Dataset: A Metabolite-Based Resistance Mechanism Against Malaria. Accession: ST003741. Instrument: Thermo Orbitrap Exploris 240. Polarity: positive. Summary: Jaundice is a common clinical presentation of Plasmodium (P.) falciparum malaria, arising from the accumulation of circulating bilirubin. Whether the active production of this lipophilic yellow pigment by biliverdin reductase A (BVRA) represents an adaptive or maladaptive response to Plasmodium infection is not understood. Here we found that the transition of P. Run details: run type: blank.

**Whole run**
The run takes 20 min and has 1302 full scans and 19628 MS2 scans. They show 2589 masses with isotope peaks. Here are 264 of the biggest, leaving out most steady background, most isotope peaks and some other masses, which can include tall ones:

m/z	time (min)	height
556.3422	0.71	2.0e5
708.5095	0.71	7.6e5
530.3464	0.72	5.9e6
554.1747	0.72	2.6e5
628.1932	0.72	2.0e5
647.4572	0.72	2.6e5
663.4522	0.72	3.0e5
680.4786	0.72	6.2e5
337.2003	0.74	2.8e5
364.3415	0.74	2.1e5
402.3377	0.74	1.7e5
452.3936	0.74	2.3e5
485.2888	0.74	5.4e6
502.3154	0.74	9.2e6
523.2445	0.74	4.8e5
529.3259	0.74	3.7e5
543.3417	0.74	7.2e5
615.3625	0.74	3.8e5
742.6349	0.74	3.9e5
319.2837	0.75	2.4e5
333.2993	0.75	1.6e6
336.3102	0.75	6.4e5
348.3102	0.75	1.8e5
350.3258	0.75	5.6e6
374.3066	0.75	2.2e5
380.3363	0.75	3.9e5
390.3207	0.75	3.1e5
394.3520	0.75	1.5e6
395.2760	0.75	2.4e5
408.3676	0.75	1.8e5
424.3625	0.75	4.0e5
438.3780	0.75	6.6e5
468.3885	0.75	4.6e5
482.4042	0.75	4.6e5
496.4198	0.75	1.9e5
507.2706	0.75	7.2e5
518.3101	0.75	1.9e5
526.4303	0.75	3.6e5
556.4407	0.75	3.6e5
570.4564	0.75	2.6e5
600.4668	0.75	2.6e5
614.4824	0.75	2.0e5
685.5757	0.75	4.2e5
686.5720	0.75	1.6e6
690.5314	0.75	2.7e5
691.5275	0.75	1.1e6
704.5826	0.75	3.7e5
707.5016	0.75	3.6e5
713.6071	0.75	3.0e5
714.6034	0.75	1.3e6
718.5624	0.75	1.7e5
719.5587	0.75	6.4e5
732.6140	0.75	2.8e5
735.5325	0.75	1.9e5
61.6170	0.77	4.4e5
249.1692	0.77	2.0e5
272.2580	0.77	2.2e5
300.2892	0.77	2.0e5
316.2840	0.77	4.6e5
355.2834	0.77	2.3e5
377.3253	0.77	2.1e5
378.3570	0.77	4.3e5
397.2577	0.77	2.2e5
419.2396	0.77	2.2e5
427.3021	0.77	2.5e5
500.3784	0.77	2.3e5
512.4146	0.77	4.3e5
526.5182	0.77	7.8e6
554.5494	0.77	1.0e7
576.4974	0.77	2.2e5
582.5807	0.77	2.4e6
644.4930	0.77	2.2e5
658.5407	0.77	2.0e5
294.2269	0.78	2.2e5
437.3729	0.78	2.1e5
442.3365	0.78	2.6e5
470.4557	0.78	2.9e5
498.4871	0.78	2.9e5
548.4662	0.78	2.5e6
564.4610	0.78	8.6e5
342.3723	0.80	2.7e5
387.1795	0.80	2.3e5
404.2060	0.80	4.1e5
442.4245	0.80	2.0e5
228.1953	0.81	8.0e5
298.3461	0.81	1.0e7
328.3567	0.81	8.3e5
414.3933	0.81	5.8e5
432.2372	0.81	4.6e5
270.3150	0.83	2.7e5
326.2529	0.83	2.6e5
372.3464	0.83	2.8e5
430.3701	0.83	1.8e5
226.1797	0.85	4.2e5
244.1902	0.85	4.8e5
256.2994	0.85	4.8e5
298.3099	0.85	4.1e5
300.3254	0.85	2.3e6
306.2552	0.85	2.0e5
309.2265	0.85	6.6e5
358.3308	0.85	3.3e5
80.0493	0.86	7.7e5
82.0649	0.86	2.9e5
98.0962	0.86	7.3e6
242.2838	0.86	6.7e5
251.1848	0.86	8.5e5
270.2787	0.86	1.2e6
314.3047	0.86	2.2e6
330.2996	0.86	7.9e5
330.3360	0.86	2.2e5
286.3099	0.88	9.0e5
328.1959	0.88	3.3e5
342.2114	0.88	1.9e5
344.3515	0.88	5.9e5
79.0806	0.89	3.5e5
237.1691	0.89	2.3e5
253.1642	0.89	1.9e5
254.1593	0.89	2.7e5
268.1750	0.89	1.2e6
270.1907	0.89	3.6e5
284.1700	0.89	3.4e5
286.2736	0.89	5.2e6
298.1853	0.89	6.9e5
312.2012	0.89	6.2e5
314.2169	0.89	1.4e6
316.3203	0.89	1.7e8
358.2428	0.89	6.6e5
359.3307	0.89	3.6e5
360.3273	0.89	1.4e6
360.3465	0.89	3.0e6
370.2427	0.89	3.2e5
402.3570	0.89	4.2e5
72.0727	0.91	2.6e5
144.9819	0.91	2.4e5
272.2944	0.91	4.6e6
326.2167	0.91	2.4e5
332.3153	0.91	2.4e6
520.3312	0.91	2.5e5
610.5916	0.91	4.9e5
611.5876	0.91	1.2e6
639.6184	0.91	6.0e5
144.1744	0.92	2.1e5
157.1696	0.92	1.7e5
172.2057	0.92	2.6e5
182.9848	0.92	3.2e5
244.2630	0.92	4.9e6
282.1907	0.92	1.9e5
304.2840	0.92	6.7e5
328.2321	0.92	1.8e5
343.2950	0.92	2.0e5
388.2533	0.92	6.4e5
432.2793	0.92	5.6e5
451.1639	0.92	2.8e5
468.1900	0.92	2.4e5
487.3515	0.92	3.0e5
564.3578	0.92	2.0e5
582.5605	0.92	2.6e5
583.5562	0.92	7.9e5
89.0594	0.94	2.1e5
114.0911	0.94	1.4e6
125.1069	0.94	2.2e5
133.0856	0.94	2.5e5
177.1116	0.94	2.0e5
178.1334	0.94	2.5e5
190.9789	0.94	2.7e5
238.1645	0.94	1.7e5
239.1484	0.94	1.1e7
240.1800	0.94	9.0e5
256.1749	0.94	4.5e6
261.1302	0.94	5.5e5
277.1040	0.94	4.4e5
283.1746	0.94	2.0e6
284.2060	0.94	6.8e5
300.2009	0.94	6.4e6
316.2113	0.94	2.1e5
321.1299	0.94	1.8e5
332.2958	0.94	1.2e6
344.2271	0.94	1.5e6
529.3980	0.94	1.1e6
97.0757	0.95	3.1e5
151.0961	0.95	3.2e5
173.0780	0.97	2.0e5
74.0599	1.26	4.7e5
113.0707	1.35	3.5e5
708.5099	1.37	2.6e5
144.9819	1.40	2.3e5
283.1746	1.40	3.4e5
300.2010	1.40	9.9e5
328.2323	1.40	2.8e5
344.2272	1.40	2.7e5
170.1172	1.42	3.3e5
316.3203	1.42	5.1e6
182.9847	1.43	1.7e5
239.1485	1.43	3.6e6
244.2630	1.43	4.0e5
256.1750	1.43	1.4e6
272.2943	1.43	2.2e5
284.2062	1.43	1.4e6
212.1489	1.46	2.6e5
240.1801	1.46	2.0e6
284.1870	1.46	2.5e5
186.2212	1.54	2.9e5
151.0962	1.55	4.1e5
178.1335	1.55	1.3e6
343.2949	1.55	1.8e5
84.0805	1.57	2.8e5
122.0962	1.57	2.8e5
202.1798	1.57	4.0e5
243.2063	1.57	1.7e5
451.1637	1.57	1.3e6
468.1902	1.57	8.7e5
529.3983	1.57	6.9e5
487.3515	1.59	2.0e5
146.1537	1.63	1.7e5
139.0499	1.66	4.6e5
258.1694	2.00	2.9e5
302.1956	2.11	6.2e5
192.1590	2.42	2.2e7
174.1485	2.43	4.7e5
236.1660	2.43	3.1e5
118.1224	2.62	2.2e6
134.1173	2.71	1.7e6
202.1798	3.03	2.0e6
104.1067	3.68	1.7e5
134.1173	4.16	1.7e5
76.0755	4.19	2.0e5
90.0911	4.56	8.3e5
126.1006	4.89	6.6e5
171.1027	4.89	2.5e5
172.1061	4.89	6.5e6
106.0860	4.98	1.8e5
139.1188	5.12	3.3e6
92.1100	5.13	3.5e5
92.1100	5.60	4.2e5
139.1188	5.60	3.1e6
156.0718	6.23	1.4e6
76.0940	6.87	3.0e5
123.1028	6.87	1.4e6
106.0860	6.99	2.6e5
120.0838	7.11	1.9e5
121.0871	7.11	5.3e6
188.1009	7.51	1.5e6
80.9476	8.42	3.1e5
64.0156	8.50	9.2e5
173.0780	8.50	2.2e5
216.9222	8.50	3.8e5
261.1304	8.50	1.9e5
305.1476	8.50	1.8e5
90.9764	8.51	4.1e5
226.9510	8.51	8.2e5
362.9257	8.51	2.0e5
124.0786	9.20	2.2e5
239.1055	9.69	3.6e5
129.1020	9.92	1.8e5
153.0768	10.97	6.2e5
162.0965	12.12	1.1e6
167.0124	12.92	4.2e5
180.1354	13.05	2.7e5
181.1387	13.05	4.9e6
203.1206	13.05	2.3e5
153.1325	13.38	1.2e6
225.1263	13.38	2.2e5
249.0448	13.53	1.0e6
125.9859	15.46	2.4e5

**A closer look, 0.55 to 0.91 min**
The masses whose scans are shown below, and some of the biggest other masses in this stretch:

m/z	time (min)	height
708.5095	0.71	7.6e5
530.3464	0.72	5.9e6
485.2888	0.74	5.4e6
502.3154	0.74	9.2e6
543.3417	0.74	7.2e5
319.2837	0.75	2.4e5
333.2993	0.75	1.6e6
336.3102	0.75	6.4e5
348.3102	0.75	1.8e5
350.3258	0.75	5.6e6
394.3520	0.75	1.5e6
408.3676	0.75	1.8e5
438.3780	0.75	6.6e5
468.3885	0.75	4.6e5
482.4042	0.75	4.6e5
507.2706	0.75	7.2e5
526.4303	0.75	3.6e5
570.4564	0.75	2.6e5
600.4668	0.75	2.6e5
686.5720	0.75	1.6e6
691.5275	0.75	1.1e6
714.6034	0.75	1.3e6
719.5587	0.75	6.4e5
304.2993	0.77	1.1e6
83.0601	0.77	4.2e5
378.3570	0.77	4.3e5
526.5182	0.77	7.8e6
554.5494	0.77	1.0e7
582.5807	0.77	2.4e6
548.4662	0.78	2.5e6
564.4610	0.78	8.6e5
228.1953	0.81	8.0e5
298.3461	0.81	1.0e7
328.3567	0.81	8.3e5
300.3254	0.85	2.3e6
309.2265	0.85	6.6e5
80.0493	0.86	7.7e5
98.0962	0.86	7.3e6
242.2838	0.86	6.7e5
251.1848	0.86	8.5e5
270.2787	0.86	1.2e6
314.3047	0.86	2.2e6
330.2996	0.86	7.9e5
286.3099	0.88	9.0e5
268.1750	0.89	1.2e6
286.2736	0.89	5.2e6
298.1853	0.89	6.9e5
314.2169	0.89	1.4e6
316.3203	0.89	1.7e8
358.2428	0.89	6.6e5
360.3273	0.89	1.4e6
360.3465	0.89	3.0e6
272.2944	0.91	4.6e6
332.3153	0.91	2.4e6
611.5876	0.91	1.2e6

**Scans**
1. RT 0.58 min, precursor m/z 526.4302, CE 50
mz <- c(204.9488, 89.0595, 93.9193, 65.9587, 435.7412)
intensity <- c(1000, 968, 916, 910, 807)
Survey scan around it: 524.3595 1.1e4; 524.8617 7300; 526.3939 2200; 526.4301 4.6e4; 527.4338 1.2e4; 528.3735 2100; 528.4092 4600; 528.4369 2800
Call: Ion formula C27H60NO8+; adduct and structure open. A better scan would help confirm this. Some main peaks are unassigned, so the spectrum may be mixed.

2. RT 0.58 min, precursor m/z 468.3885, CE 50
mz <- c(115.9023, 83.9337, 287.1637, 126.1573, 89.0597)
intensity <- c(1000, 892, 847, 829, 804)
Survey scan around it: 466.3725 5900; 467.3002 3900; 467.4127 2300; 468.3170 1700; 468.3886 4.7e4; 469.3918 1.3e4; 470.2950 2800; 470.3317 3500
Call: Tentative composition C24H54NO7+. A better scan would help confirm this. Some main peaks are unassigned, so the spectrum may be mixed.

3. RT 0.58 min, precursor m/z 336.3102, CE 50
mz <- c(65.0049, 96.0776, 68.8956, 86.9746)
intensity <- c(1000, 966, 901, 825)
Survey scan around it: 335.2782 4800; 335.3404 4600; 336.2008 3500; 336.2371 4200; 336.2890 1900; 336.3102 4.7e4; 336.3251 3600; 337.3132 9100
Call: Ion formula C18H42NO4+; adduct and structure open. A better scan would help confirm this. Some main peaks are unassigned, so the spectrum may be mixed.

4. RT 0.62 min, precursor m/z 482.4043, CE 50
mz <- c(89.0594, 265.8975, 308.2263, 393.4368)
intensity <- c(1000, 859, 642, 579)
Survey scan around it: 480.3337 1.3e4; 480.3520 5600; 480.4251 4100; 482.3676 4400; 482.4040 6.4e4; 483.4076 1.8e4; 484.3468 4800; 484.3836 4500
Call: Ion formula C25H56NO7+; adduct and structure open. A better scan would help confirm this. Some main peaks are unassigned, so the spectrum may be mixed.

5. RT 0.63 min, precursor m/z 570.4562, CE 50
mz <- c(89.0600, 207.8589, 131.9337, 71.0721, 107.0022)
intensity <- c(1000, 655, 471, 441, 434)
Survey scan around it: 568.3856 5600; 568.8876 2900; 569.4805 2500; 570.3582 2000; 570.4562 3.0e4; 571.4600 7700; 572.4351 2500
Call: Tentative composition C29H64NO9+. A better scan would help confirm this. Some main peaks are unassigned, so the spectrum may be mixed.

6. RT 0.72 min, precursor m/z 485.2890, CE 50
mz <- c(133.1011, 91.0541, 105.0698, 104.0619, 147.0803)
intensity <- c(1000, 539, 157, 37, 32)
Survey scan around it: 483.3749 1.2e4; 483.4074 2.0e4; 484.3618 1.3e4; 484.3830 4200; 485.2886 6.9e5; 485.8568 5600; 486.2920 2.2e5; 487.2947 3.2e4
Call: Level 3: C29H40O6 | [M+H]+ | CCCc1ccc(C2OC(C(O)CO)C3OC(c4ccc(CCC)cc4)OC(CCC)C3O2)cc1 or isomer.
Assigned peaks: 91.0541 = C7H7+ | 105.0698 = C8H9+ | 133.1011 = C10H13+ | 147.0803 = C10H11O+

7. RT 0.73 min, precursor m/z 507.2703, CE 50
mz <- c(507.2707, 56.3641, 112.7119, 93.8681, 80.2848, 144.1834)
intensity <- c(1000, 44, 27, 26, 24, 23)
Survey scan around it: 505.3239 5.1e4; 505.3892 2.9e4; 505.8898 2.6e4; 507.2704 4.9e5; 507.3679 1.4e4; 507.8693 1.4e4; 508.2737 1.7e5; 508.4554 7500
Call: Comes out with scan 6, and the two masses fit one molecule, C29H40O6, as [M+H]+ there and [M+Na]+ here. So this ion is probably C29H40NaO6+.

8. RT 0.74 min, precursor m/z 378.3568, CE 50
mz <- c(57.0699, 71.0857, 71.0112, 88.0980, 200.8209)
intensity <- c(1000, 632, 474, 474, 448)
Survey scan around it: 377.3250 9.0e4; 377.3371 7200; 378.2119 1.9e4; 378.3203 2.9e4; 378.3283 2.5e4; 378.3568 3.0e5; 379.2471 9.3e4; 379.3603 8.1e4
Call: Tentatively 2-[2-(2-pentadecoxyethoxy)ethoxy]ethanol, CCCCCCCCCCCCCCCOCCOCCOCCO or a related isomer (C21H44O4, [M+NH4]+). A better scan would help confirm this.
Assigned peaks: 57.0699 = C4H9+ | 71.0857 = C5H11+
Structure candidates for C21H44O4 [M+NH4]+, most likely first: 2-[2-(2-pentadecoxyethoxy)ethoxy]ethanol, CCCCCCCCCCCCCCCOCCOCCOCCO 0.26 | other 0.74

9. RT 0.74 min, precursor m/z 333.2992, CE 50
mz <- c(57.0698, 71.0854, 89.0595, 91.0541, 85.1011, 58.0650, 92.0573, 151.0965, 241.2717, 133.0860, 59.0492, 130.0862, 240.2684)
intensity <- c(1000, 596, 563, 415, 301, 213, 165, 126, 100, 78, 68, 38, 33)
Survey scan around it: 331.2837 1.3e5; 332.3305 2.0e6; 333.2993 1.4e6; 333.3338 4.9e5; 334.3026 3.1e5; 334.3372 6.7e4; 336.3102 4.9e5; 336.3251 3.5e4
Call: Tentatively 2-[2-(2-tridecoxyethoxy)ethoxy]ethanol, CCCCCCCCCCCCCOCCOCCOCCO or a related isomer (C19H40O4, [M+H]+).
Assigned peaks: 57.0698 = C4H9+ | 59.0492 = C3H7O+ | 71.0854 = C5H11+ | 85.1011 = C6H13+ | 91.0541 = C7H7+ | 151.0965 = C6H15O4+

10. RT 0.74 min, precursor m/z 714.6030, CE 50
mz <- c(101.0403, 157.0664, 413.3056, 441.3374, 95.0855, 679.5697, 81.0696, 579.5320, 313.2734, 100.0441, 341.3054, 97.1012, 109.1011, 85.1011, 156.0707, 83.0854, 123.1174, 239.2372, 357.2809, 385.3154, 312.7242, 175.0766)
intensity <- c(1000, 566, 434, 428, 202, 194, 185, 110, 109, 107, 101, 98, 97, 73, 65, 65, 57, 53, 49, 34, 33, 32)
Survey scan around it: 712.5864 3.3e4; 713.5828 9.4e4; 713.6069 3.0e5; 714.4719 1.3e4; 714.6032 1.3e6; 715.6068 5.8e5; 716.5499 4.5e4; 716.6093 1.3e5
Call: Unassigned.

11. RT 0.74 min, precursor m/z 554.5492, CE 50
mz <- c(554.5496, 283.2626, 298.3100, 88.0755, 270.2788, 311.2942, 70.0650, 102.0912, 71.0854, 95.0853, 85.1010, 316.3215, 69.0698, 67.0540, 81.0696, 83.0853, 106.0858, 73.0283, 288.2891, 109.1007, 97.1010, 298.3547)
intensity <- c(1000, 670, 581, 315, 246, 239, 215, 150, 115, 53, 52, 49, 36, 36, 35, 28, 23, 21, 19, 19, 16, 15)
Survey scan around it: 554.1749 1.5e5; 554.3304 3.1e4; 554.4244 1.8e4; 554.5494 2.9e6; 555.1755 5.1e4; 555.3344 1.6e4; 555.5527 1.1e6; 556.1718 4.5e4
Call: Ion formula C35H72NO3+; adduct and structure open.
Assigned peaks: 67.0540 = C5H7+ | 69.0698 = C5H9+ | 71.0854 = C5H11+ | 81.0696 = C6H9+ | 83.0853 = C6H11+ | 85.1010 = C6H13+ | 95.0853 = C7H11+ | 270.2788 = C17H36NO+ | 283.2626 = C18H35O2+ | 298.3100 = C19H40NO+ | 311.2942 = C20H39O2+ | 316.3215 = C19H42NO2+ | 554.5496 = C35H72NO3+ (precursor)

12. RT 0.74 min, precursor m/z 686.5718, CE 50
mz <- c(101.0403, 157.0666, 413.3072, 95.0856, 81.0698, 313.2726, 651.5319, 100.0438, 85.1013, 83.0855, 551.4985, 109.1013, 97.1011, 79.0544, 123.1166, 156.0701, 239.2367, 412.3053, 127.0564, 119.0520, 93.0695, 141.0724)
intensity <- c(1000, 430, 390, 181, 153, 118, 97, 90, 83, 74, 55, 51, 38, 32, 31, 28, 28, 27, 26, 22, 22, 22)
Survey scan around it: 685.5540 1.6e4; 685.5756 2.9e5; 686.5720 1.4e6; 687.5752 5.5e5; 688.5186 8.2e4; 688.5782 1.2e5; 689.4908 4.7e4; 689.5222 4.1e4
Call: No confident match or formula.

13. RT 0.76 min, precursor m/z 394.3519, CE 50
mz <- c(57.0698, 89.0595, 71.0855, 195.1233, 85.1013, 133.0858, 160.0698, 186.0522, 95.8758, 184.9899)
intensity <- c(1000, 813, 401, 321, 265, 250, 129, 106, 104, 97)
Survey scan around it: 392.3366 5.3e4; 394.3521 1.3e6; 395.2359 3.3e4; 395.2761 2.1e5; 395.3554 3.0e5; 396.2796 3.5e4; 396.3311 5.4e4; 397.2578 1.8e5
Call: Ion C21H48NO5+, likely [M+NH4]+ of C21H44O5; structure open. Class: Organooxygen compounds.
Assigned peaks: 57.0698 = C4H9+ | 71.0855 = C5H11+ | 85.1013 = C6H13+ | 195.1233 = C8H19O5+
Structure candidates for C21H44O5 [M+NH4]+, most likely first: 2-[2-[2-(2-tridecoxyethoxy)ethoxy]ethoxy]ethanol, CCCCCCCCCCCCCOCCOCCOCCOCCO 0.48 | other 0.52

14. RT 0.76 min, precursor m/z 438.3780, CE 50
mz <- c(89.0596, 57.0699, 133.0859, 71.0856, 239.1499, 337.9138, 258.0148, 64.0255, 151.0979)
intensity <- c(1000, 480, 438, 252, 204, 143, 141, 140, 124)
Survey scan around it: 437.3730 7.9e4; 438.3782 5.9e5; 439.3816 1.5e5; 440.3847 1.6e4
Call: Ion C23H52NO6+, likely [M+NH4]+ of C23H48O6; structure open. Class: Organooxygen compounds.
Assigned peaks: 57.0699 = C4H9+ | 71.0856 = C5H11+

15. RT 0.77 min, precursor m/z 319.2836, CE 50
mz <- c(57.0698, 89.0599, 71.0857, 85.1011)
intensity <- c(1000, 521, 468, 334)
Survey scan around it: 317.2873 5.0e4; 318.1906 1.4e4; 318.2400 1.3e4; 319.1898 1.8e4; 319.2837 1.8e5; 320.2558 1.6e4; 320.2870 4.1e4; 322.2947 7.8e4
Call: Ion C18H39O4+, likely [M+H]+ of C18H38O4; structure open.
Assigned peaks: 57.0698 = C4H9+ | 71.0857 = C5H11+ | 85.1011 = C6H13+
Structure candidates for C18H38O4 [M+H]+, most likely first: Triethylene Glycol Monododecyl Ether, CCCCCCCCCCCCOCCOCCOCCO 0.28 | other 0.72

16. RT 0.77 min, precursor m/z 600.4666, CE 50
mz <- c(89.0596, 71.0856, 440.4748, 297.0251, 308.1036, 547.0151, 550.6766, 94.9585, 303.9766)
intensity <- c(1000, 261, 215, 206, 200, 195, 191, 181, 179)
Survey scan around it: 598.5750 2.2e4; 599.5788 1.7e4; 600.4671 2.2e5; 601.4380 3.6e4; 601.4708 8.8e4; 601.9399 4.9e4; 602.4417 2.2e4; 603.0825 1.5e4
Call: Likely Polidocanol, CCCCCCCCCCCCOCCOCCOCCOCCOCCOCCOCCOCCOCCO or a close isomer (C30H62O10, [M+NH4]+).

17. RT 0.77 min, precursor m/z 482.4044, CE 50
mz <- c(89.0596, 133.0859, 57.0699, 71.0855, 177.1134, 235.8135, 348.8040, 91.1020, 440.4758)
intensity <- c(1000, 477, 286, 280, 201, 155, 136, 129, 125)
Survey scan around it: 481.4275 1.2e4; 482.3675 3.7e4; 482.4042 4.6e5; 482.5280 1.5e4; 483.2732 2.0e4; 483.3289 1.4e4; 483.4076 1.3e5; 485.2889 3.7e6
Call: Ion C25H56NO7+, likely [M+NH4]+ of C25H52O7; structure open.
Assigned peaks: 57.0699 = C4H9+ | 71.0855 = C5H11+

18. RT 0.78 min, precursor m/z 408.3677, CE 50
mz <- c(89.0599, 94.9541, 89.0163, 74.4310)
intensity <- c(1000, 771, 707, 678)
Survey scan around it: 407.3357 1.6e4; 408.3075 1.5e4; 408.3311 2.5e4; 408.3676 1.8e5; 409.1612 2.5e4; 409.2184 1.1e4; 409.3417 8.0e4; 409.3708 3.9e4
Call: Tentative composition C22H50NO5+. A better scan would help confirm this. Some main peaks are unassigned, so the spectrum may be mixed.

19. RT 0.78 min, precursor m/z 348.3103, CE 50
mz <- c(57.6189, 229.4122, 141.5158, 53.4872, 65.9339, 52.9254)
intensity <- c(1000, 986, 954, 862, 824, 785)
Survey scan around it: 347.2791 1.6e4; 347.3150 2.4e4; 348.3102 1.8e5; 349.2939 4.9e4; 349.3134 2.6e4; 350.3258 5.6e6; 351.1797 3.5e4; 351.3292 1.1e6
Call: Tentative composition C19H42NO4+. A better scan would help confirm this. Some main peaks are unassigned, so the spectrum may be mixed.

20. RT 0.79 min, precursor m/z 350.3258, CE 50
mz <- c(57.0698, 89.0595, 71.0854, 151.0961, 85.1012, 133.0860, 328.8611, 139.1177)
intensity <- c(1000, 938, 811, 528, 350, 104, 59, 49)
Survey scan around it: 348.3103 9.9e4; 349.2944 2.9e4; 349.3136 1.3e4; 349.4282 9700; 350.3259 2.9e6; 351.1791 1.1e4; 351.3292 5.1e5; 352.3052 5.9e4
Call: Tentatively 2-[2-(2-tridecoxyethoxy)ethoxy]ethanol, CCCCCCCCCCCCCOCCOCCOCCO or a related isomer (C19H40O4, [M+NH4]+).
Assigned peaks: 57.0698 = C4H9+ | 71.0854 = C5H11+ | 85.1012 = C6H13+ | 151.0961 = C6H15O4+

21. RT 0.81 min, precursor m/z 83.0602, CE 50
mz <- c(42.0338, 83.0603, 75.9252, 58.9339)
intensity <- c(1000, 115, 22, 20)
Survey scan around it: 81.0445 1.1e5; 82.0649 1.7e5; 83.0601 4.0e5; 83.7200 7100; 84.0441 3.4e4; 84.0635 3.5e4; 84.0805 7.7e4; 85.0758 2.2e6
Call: Ion formula C4H7N2+; adduct and structure open.
Assigned peaks: 42.0338 = C2H4N+ (C2H3N lost) | 83.0603 = C4H7N2+ (precursor)

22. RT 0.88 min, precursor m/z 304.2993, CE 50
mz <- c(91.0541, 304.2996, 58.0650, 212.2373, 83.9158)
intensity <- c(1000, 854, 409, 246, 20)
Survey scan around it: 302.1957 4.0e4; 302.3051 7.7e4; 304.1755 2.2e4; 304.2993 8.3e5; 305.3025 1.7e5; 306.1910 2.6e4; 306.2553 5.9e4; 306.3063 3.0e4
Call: Ion formula C21H38N+; adduct and structure open.
Assigned peaks: 58.0650 = C3H8N+ | 91.0541 = C7H7+ | 212.2373 = C14H30N+ (C7H8 lost) | 304.2996 = C21H38N+ (precursor)

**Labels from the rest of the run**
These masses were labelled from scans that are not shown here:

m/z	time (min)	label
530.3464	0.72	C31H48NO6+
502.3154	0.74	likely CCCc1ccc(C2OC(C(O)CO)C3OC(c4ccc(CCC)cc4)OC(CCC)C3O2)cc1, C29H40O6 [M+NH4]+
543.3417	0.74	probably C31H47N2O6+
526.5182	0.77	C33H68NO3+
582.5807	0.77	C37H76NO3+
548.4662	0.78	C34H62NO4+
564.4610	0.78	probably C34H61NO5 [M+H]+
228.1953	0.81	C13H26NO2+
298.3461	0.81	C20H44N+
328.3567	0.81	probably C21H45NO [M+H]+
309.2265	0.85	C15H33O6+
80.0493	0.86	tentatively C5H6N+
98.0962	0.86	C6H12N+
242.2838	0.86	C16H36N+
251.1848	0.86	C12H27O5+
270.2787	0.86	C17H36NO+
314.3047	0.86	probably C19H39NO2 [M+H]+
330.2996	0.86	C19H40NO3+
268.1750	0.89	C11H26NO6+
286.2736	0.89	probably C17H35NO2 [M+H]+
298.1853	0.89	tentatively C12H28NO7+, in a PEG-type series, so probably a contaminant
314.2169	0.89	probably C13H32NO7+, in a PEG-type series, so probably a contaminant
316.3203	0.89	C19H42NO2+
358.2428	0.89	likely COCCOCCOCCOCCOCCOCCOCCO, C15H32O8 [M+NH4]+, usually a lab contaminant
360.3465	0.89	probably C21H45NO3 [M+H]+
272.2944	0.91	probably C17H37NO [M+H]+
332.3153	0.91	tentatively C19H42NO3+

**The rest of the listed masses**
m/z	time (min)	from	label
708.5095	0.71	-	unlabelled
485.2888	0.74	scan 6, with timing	probably [M+H]+ of the molecule that gives 502.3154 (C29H40O6)
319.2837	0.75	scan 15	probably C18H38O4 [M+H]+
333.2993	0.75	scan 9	tentatively 2-[2-(2-tridecoxyethoxy)ethoxy]ethanol or an isomer, C19H40O4 [M+H]+, usually a lab contaminant
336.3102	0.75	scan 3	probably C18H42NO4+ (the spectrum may be mixed), in a PEG-type series, so probably a contaminant
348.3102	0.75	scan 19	tentatively C19H42NO4+ (the spectrum may be mixed)
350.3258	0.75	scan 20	tentatively 2-[2-(2-tridecoxyethoxy)ethoxy]ethanol or an isomer, C19H40O4 [M+NH4]+, usually a lab contaminant
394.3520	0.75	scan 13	probably C21H44O5 [M+NH4]+, in a PEG-type series, so probably a contaminant
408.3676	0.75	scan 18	tentatively C22H50NO5+ (the spectrum may be mixed), in a PEG-type series, so probably a contaminant
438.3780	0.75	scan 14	probably C23H48O6 [M+NH4]+, in a PEG-type series, so probably a contaminant
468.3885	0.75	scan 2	tentatively C24H54NO7+ (the spectrum may be mixed), in a PEG-type series, so probably a contaminant
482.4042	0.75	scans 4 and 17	probably C25H52O7 [M+NH4]+, in a PEG-type series, so probably a contaminant
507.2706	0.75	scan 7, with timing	probably [M+Na]+ of the molecule that gives 502.3154 (C29H40O6)
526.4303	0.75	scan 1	probably C27H60NO8+ (the spectrum may be mixed), in a PEG-type series, so probably a contaminant
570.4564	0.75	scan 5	tentatively C29H64NO9+ (the spectrum may be mixed), in a PEG-type series, so probably a contaminant
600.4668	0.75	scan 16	likely Polidocanol or an isomer, C30H62O10 [M+NH4]+, usually a lab contaminant
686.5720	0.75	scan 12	unlabelled
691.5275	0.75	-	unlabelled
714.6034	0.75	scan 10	unlabelled
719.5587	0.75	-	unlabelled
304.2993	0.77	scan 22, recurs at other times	C21H38N+ (perhaps background, or a peak's tail)
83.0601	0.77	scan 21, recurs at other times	C4H7N2+ (perhaps background, or a peak's tail)
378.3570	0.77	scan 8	tentatively 2-[2-(2-pentadecoxyethoxy)ethoxy]ethanol or an isomer, C21H44O4 [M+NH4]+, usually a lab contaminant
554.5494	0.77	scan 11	C35H72NO3+
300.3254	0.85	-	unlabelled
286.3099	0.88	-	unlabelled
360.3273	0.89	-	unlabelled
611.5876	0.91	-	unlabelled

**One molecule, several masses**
- At 0.74 min, 3 masses probably come from one molecule, likely CCCc1ccc(C2OC(C(O)CO)C3OC(c4ccc(CCC)cc4)OC(CCC)C3O2)cc1 (C29H40O6): 502.3154 [M+NH4]+, 485.2888 [M+H]+ and 507.2706 [M+Na]+.